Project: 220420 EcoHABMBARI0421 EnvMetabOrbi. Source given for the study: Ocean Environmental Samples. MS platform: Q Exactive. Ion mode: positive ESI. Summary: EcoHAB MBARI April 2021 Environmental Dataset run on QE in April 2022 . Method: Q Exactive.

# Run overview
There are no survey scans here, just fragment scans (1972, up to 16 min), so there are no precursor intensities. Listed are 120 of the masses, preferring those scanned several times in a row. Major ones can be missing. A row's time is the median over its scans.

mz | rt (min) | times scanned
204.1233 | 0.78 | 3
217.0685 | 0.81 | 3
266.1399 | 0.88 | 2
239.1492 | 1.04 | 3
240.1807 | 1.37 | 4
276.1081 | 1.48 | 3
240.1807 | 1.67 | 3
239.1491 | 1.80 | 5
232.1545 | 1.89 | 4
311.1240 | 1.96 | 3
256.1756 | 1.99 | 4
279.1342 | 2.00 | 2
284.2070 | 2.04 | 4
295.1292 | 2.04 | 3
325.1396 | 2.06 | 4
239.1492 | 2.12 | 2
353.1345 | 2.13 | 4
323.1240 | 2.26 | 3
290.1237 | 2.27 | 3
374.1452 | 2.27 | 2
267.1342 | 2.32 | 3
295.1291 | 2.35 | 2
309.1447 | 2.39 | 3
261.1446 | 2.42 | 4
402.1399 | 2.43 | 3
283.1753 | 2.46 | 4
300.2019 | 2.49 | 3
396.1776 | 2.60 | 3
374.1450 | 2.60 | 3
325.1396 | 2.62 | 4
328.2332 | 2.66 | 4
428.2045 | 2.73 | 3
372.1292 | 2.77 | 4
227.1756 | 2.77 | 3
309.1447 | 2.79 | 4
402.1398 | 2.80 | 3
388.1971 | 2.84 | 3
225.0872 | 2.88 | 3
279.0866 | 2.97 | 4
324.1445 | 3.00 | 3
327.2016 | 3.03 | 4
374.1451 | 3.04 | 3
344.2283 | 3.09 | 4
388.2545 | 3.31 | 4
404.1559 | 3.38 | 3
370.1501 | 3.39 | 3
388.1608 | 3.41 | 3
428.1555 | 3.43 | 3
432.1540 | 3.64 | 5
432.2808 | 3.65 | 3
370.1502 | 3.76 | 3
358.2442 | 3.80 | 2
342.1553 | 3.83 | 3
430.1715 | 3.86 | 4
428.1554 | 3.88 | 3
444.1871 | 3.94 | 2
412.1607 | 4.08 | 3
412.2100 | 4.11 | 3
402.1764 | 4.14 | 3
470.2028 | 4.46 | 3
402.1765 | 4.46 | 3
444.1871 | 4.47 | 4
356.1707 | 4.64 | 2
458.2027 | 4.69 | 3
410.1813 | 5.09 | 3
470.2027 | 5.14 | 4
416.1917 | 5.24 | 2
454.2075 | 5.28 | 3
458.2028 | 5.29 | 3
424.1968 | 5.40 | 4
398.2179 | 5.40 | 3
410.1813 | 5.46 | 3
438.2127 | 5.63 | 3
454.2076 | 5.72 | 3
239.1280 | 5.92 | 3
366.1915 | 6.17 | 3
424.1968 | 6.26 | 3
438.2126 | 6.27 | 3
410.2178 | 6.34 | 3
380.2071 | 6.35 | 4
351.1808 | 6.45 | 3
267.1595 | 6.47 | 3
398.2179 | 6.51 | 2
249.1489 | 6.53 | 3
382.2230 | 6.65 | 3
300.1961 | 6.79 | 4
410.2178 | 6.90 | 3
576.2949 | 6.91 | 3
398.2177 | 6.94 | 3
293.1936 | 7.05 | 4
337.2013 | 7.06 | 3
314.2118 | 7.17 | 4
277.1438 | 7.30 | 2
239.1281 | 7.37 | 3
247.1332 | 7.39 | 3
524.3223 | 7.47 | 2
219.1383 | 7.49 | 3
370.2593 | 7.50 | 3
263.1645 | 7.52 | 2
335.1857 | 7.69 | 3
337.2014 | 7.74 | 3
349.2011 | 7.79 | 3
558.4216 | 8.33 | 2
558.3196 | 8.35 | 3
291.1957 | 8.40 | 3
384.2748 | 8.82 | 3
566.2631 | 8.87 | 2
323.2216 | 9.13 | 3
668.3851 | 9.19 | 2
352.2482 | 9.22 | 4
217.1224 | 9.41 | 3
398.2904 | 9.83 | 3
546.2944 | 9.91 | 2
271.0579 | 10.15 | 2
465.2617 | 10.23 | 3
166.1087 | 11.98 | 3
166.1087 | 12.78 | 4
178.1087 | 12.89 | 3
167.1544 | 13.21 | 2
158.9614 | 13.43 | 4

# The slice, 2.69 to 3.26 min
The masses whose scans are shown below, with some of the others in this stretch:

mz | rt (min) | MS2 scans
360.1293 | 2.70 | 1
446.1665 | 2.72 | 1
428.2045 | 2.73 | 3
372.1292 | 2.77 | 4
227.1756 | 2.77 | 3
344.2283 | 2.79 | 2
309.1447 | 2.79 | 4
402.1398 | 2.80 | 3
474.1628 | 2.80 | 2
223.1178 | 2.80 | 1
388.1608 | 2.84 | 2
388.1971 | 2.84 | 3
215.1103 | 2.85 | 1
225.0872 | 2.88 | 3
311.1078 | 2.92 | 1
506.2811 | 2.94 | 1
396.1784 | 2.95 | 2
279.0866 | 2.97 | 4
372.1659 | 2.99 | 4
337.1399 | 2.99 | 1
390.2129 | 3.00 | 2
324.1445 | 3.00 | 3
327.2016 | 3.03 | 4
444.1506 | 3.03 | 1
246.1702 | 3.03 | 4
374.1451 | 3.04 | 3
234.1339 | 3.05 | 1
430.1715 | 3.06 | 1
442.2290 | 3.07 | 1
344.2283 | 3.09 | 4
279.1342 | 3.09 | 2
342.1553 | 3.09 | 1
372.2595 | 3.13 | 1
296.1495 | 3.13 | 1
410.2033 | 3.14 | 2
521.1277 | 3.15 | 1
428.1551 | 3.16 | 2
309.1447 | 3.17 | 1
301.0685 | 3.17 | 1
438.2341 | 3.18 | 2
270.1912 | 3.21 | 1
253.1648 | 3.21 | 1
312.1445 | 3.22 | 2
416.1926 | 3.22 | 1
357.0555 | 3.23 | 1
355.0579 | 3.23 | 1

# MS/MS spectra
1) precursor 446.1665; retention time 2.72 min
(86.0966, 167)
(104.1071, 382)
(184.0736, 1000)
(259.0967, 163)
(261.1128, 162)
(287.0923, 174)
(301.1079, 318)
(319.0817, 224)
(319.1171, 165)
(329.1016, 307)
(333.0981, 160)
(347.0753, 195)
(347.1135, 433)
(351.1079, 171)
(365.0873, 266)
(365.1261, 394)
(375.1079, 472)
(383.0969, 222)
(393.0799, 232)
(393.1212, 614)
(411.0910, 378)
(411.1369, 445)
Fragments with one fitting formula: 104.1071 C5H14NO+, 86.0966 C5H12N+.

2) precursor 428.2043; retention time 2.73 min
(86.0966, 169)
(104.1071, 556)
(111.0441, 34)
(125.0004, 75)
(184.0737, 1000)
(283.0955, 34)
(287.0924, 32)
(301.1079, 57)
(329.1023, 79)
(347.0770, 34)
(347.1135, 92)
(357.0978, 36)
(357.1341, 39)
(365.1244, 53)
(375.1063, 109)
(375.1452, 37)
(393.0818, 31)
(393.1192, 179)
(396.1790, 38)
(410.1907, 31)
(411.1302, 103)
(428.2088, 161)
Probably LPC 9:1;O2, C17H34NO9P, as [M+H]+. (p = 0.80)

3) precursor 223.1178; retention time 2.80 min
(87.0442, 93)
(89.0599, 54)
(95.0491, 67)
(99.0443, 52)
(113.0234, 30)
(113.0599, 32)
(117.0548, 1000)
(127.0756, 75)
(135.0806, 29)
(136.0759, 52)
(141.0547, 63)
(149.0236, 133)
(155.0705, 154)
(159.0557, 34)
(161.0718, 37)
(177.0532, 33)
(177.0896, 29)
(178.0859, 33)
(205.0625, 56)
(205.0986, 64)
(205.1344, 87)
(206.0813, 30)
Assigned product ions: 155.0705 C8H11O3+, 141.0547 C7H9O3+, 127.0756 C7H11O2+, 117.0548 C5H9O3+, 95.0491 C6H7O+, 87.0442 C4H7O2+. Ion C9H19O6+, likely [M+H]+ of C9H18O6; structure open. (p = 0.97)

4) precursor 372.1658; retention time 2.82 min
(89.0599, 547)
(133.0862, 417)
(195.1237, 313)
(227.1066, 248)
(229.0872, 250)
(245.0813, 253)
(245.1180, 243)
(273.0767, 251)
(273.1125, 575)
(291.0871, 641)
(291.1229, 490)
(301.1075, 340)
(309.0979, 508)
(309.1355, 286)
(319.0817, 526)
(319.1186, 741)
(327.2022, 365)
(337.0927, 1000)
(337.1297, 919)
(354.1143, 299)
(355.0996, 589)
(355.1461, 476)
Mass differences fit H2O + NH3 to 337.1297. Peaks explained: 319.1186 C17H19O6+, 309.0979 C15H17O7+, 291.1229 C16H19O5+, 291.0871 C15H15O6+, 273.1125 C16H17O4+, 89.0599 C4H9O2+. Ion C17H26NO8+, likely [M+NH4]+ of C17H22O8; structure open. (p = 0.97)

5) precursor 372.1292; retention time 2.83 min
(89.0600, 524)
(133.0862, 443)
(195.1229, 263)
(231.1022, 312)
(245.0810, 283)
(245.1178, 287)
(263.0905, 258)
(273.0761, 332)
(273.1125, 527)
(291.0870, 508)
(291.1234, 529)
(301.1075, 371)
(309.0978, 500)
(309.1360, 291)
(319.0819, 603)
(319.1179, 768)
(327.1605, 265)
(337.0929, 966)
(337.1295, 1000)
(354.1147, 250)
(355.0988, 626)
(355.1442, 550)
Mass differences fit H2O + NH3 to 337.0929. The ion is C16H22NO9+. (p = 1.00)

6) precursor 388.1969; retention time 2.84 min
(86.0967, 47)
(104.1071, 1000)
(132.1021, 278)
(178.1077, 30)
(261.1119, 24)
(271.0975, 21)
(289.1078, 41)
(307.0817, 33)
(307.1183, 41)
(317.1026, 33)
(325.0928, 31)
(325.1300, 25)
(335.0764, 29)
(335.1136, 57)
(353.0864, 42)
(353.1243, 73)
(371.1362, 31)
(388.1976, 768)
Tentative composition C18H30NO8+. This spectrum alone may not be enough to confirm it. (p = 0.80)

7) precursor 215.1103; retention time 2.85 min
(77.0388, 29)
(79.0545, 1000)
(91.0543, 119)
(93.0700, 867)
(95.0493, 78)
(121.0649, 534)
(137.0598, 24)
Tentative composition C11H19O2S+. (p = 0.71)

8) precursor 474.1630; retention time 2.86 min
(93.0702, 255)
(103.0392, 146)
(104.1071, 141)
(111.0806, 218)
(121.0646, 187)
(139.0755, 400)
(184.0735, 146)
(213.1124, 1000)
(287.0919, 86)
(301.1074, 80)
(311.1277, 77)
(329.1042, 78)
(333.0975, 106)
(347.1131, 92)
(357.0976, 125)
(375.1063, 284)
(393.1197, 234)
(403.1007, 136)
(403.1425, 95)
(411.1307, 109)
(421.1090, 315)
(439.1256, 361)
Mass differences fit H2O + NH3 to 439.1256. Fragments with one fitting formula: 139.0755 C8H11O2+, 121.0646 C8H9O+, 111.0806 C7H11O+, 103.0392 C4H7O3+, 93.0702 C7H9+.

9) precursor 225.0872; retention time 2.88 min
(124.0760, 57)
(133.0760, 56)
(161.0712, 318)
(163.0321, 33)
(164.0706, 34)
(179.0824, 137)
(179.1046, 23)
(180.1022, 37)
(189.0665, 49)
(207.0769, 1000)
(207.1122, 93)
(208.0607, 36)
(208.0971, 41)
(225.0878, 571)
Assigned ions: 207.0769 C10H11N2O3+, 179.0824 C9H11N2O2+, 161.0712 C9H9N2O+, 124.0760 C7H10NO+. Ion C10H13N2O4+, likely [M+H]+ of C10H12N2O4; structure open. (p = 0.90)

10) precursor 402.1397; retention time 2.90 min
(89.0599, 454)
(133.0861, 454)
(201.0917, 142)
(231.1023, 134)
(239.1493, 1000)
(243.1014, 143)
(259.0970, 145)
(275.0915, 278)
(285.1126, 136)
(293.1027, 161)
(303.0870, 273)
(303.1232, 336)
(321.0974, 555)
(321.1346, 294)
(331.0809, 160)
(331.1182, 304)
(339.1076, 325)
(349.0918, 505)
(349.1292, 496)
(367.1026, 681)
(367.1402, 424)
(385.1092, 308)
Mass differences fit H2O + NH3 to 367.1026. Ion C17H24NO10+, likely [M+NH4]+ of C17H20O10; structure open. (p = 0.97)

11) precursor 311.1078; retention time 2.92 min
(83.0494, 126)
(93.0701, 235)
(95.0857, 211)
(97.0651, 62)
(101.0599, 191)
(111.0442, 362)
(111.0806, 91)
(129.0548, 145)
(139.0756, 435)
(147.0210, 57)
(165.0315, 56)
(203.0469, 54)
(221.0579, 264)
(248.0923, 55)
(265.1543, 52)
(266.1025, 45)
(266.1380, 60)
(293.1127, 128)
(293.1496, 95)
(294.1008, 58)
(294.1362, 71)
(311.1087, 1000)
Fragments with one fitting formula: 139.0756 C8H11O2+, 111.0442 C6H7O2+, 101.0599 C5H9O2+, 95.0857 C7H11+, 93.0701 C7H9+.

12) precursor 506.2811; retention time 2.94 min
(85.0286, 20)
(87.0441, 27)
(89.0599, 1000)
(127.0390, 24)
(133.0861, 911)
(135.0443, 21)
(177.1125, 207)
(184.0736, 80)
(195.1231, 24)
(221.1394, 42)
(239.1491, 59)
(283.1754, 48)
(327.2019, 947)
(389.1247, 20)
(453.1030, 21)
Ion C20H44NO13+, likely [M+NH4]+ of C20H40O13; structure open. (p = 0.95). Class: Organooxygen compounds.
Ranked candidates for C20H40O13 [M+NH4]+:
OCCOCCOCCOCCOCCOCCOCCOC1OC(CO)C(O)C(O)C1O (in silico): 0.20
none of these: 0.80

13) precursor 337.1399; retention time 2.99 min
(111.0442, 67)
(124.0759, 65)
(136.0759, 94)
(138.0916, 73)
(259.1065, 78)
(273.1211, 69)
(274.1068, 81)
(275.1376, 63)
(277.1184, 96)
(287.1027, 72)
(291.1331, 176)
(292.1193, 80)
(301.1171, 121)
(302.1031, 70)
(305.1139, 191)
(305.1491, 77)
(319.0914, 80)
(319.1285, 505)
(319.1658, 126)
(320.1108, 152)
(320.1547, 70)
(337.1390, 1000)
Mass differences fit H2O to 319.1285, CH4O to 305.1139, CH3NO to 292.1193, C2H4O2 to 277.1184. Tentative composition C16H21N2O6+. (p = 0.90)

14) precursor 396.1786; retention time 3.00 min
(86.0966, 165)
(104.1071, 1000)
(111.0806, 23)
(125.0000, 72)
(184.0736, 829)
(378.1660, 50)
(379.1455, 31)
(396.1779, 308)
Assigned ions: 184.0736 C5H15NO4P+, 104.1071 C5H14NO+. Tentatively the lipid LPC 8:2;O (C16H30NO8P, [M+H]+). (p = 0.77)

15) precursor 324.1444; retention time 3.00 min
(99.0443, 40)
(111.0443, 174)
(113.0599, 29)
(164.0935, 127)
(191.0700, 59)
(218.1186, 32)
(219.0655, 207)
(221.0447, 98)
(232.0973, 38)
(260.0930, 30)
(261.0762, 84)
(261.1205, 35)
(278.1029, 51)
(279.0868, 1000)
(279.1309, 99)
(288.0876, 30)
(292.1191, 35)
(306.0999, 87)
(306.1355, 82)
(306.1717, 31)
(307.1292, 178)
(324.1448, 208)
Mass differences fit C2H7N to 279.0868. Fragment formulas: 279.0868 C14H15O6+, 261.0762 C14H13O5+, 221.0447 C11H9O5+, 219.0655 C12H11O4+, 191.0700 C11H11O3+, 111.0443 C6H7O2+. Tentative composition C16H22NO6+. (p = 0.88)

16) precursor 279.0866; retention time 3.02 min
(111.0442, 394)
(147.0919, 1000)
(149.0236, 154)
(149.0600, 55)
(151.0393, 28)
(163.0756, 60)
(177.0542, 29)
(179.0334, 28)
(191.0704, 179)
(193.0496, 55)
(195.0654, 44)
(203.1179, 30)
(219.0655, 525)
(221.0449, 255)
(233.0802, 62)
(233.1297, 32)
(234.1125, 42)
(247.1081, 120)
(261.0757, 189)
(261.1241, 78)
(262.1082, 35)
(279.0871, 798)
Mass differences fit H2O to 261.0757, C2H4O2 to 219.0655. Fragment formulas: 221.0449 C11H9O5+, 219.0655 C12H11O4+, 111.0442 C6H7O2+. Tentative composition C14H15O6+. (p = 0.75)

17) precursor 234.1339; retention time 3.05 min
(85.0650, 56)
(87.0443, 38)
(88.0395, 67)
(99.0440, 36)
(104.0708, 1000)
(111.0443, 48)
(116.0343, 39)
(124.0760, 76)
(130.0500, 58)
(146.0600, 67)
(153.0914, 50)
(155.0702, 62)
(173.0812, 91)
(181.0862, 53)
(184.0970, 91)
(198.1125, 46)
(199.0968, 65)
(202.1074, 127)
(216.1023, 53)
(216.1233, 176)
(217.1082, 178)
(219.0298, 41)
Ion C10H20NO5+, likely [M+H]+ of C10H19NO5; structure open. (p = 0.98). Class: Carboxylic acids and derivatives.
Ranked candidates for C10H19NO5 [M+H]+:
Methyl pantothenate, COC(=O)CCNC(=O)C(O)C(C)(C)CO: 0.43
none of these: 0.57

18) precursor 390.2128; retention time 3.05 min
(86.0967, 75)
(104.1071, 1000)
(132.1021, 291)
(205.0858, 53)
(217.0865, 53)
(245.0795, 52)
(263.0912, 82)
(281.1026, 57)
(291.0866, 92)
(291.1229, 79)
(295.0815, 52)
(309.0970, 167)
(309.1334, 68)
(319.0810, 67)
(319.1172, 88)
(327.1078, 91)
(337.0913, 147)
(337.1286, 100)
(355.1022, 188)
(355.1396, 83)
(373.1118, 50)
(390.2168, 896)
Fragments with one fitting formula: 132.1021 C6H14NO2+, 104.1071 C5H14NO+, 86.0967 C5H12N+. Ranked ion formulas (unconfirmed): C18H32NO8+ 0.13.

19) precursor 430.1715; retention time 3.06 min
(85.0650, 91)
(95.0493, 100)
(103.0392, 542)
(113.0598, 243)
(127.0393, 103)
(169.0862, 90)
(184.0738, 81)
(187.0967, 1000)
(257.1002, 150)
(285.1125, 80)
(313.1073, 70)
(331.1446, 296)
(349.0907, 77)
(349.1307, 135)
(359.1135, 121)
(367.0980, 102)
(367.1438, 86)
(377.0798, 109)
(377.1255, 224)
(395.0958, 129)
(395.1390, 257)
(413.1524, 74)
Ion C19H28NO10+, likely [M+NH4]+ of C19H24O10; structure open. (p = 0.86)

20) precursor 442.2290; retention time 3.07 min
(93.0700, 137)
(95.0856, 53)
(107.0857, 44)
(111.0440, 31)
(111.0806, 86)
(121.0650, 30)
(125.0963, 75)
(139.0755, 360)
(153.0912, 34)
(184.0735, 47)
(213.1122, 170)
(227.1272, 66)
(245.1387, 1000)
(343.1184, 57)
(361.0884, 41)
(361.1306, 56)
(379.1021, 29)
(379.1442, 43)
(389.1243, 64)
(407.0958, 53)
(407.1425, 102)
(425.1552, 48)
Ion C18H36NO11+, likely [M+NH4]+ of C18H32O11; structure open. (p = 0.82)

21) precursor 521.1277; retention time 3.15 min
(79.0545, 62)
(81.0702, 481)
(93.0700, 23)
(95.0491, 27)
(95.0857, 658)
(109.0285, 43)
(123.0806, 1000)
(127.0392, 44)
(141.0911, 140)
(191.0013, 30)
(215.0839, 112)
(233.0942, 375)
Fragments with one fitting formula: 141.0911 C8H13O2+, 123.0806 C8H11O+, 95.0857 C7H11+, 81.0702 C6H9+, 79.0545 C6H7+. Ranked ion formulas (unconfirmed): C22H26NaO13+ 0.08.

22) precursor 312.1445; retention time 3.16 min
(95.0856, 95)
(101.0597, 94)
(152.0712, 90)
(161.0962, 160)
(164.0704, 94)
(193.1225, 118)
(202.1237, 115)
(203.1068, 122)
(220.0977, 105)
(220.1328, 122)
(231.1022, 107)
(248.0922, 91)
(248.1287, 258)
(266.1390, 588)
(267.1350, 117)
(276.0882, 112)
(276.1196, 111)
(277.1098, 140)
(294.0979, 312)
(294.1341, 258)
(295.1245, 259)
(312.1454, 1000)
Ion C15H22NO6+, likely [M+H]+ of C15H21NO6; structure open. (p = 0.96).
Ranked candidates for C15H21NO6 [M+H]+:
Domoic acid, CC(=CC=CC(C)C(=O)O)C1CNC(C(=O)O)C1CC(=O)O: 0.11
none of these: 0.89

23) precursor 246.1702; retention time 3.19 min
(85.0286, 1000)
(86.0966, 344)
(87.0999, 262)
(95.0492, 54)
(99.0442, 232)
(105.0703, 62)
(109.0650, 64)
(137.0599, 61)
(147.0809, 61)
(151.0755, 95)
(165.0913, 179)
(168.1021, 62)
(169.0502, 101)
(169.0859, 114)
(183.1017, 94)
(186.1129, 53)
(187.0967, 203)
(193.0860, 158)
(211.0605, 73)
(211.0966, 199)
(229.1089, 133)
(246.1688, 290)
Mass differences fit C3H9N to 187.0967. Tentative composition C12H24NO4+. (p = 0.82)

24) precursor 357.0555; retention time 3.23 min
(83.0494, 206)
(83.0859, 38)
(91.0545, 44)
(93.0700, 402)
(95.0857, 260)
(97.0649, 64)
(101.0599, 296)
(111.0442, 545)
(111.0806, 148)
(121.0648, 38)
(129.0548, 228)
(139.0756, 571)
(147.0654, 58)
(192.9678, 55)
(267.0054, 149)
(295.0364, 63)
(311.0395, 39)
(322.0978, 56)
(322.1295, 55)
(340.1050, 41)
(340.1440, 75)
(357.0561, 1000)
Fragments with one fitting formula: 139.0756 C8H11O2+, 111.0442 C6H7O2+, 101.0599 C5H9O2+, 95.0857 C7H11+, 93.0700 C7H9+.

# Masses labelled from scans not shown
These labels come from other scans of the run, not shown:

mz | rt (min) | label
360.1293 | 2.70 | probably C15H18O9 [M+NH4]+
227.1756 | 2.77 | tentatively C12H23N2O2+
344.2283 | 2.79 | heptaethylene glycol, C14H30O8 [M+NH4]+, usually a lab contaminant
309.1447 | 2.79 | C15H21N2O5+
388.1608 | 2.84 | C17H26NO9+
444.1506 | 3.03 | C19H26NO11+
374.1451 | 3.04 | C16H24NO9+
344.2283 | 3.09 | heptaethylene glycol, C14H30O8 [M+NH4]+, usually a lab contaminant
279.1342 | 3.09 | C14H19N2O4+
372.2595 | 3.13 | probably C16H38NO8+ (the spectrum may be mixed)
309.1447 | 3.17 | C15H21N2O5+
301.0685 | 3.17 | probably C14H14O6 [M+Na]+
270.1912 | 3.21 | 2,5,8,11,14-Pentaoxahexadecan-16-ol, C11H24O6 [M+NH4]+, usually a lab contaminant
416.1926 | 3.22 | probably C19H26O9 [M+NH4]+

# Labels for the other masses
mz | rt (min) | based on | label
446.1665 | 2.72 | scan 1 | no label
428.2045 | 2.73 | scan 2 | likely LPC 9:1;O2, C17H34NO9P [M+H]+
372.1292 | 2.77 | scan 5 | C16H22NO9+
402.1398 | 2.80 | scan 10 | probably C17H20O10 [M+NH4]+
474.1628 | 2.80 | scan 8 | no label
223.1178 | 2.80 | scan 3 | probably C9H18O6 [M+H]+
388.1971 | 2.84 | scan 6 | tentatively C18H30NO8+
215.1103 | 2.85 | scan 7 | tentatively C11H19O2S+
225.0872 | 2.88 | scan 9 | probably C10H12N2O4 [M+H]+
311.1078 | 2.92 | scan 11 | no label
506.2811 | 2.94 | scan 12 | probably C20H40O13 [M+NH4]+
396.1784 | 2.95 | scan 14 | tentatively LPC 8:2;O, C16H30NO8P [M+H]+
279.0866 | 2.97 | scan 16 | tentatively C14H15O6+
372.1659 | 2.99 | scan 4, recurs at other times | probably C17H22O8 [M+NH4]+ (perhaps background, or a peak's tail)
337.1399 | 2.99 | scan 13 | tentatively C16H21N2O6+
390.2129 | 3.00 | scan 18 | no label
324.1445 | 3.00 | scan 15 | tentatively C16H22NO6+
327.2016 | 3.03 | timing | probably [M+H]+ of the molecule that gives 344.2283 (heptaethylene glycol), usually a lab contaminant
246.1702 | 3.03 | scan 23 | tentatively C12H24NO4+
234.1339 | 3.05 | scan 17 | probably C10H19NO5 [M+H]+
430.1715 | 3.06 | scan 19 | probably C19H24O10 [M+NH4]+
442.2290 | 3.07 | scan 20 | probably C18H32O11 [M+NH4]+
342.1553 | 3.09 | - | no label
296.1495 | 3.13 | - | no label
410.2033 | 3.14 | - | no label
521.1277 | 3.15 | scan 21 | no label
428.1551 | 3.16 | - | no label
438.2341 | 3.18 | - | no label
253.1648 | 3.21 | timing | probably [M+H]+ of the molecule that gives 270.1912 (2,5,8,11,14-Pentaoxahexadecan-16-ol), usually a lab contaminant
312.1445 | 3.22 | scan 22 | probably C15H21NO6 [M+H]+
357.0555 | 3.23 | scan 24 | no label
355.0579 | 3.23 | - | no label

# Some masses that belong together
- At 3.09 min, 2 masses probably come from one molecule, heptaethylene glycol (C14H30O8), usually a lab contaminant: 344.2283 [M+NH4]+ and 327.2016 [M+H]+.
- At 3.21 min, 2 masses probably come from one molecule, 2,5,8,11,14-Pentaoxahexadecan-16-ol (C11H24O6), usually a lab contaminant: 270.1912 [M+NH4]+ and 253.1648 [M+H]+.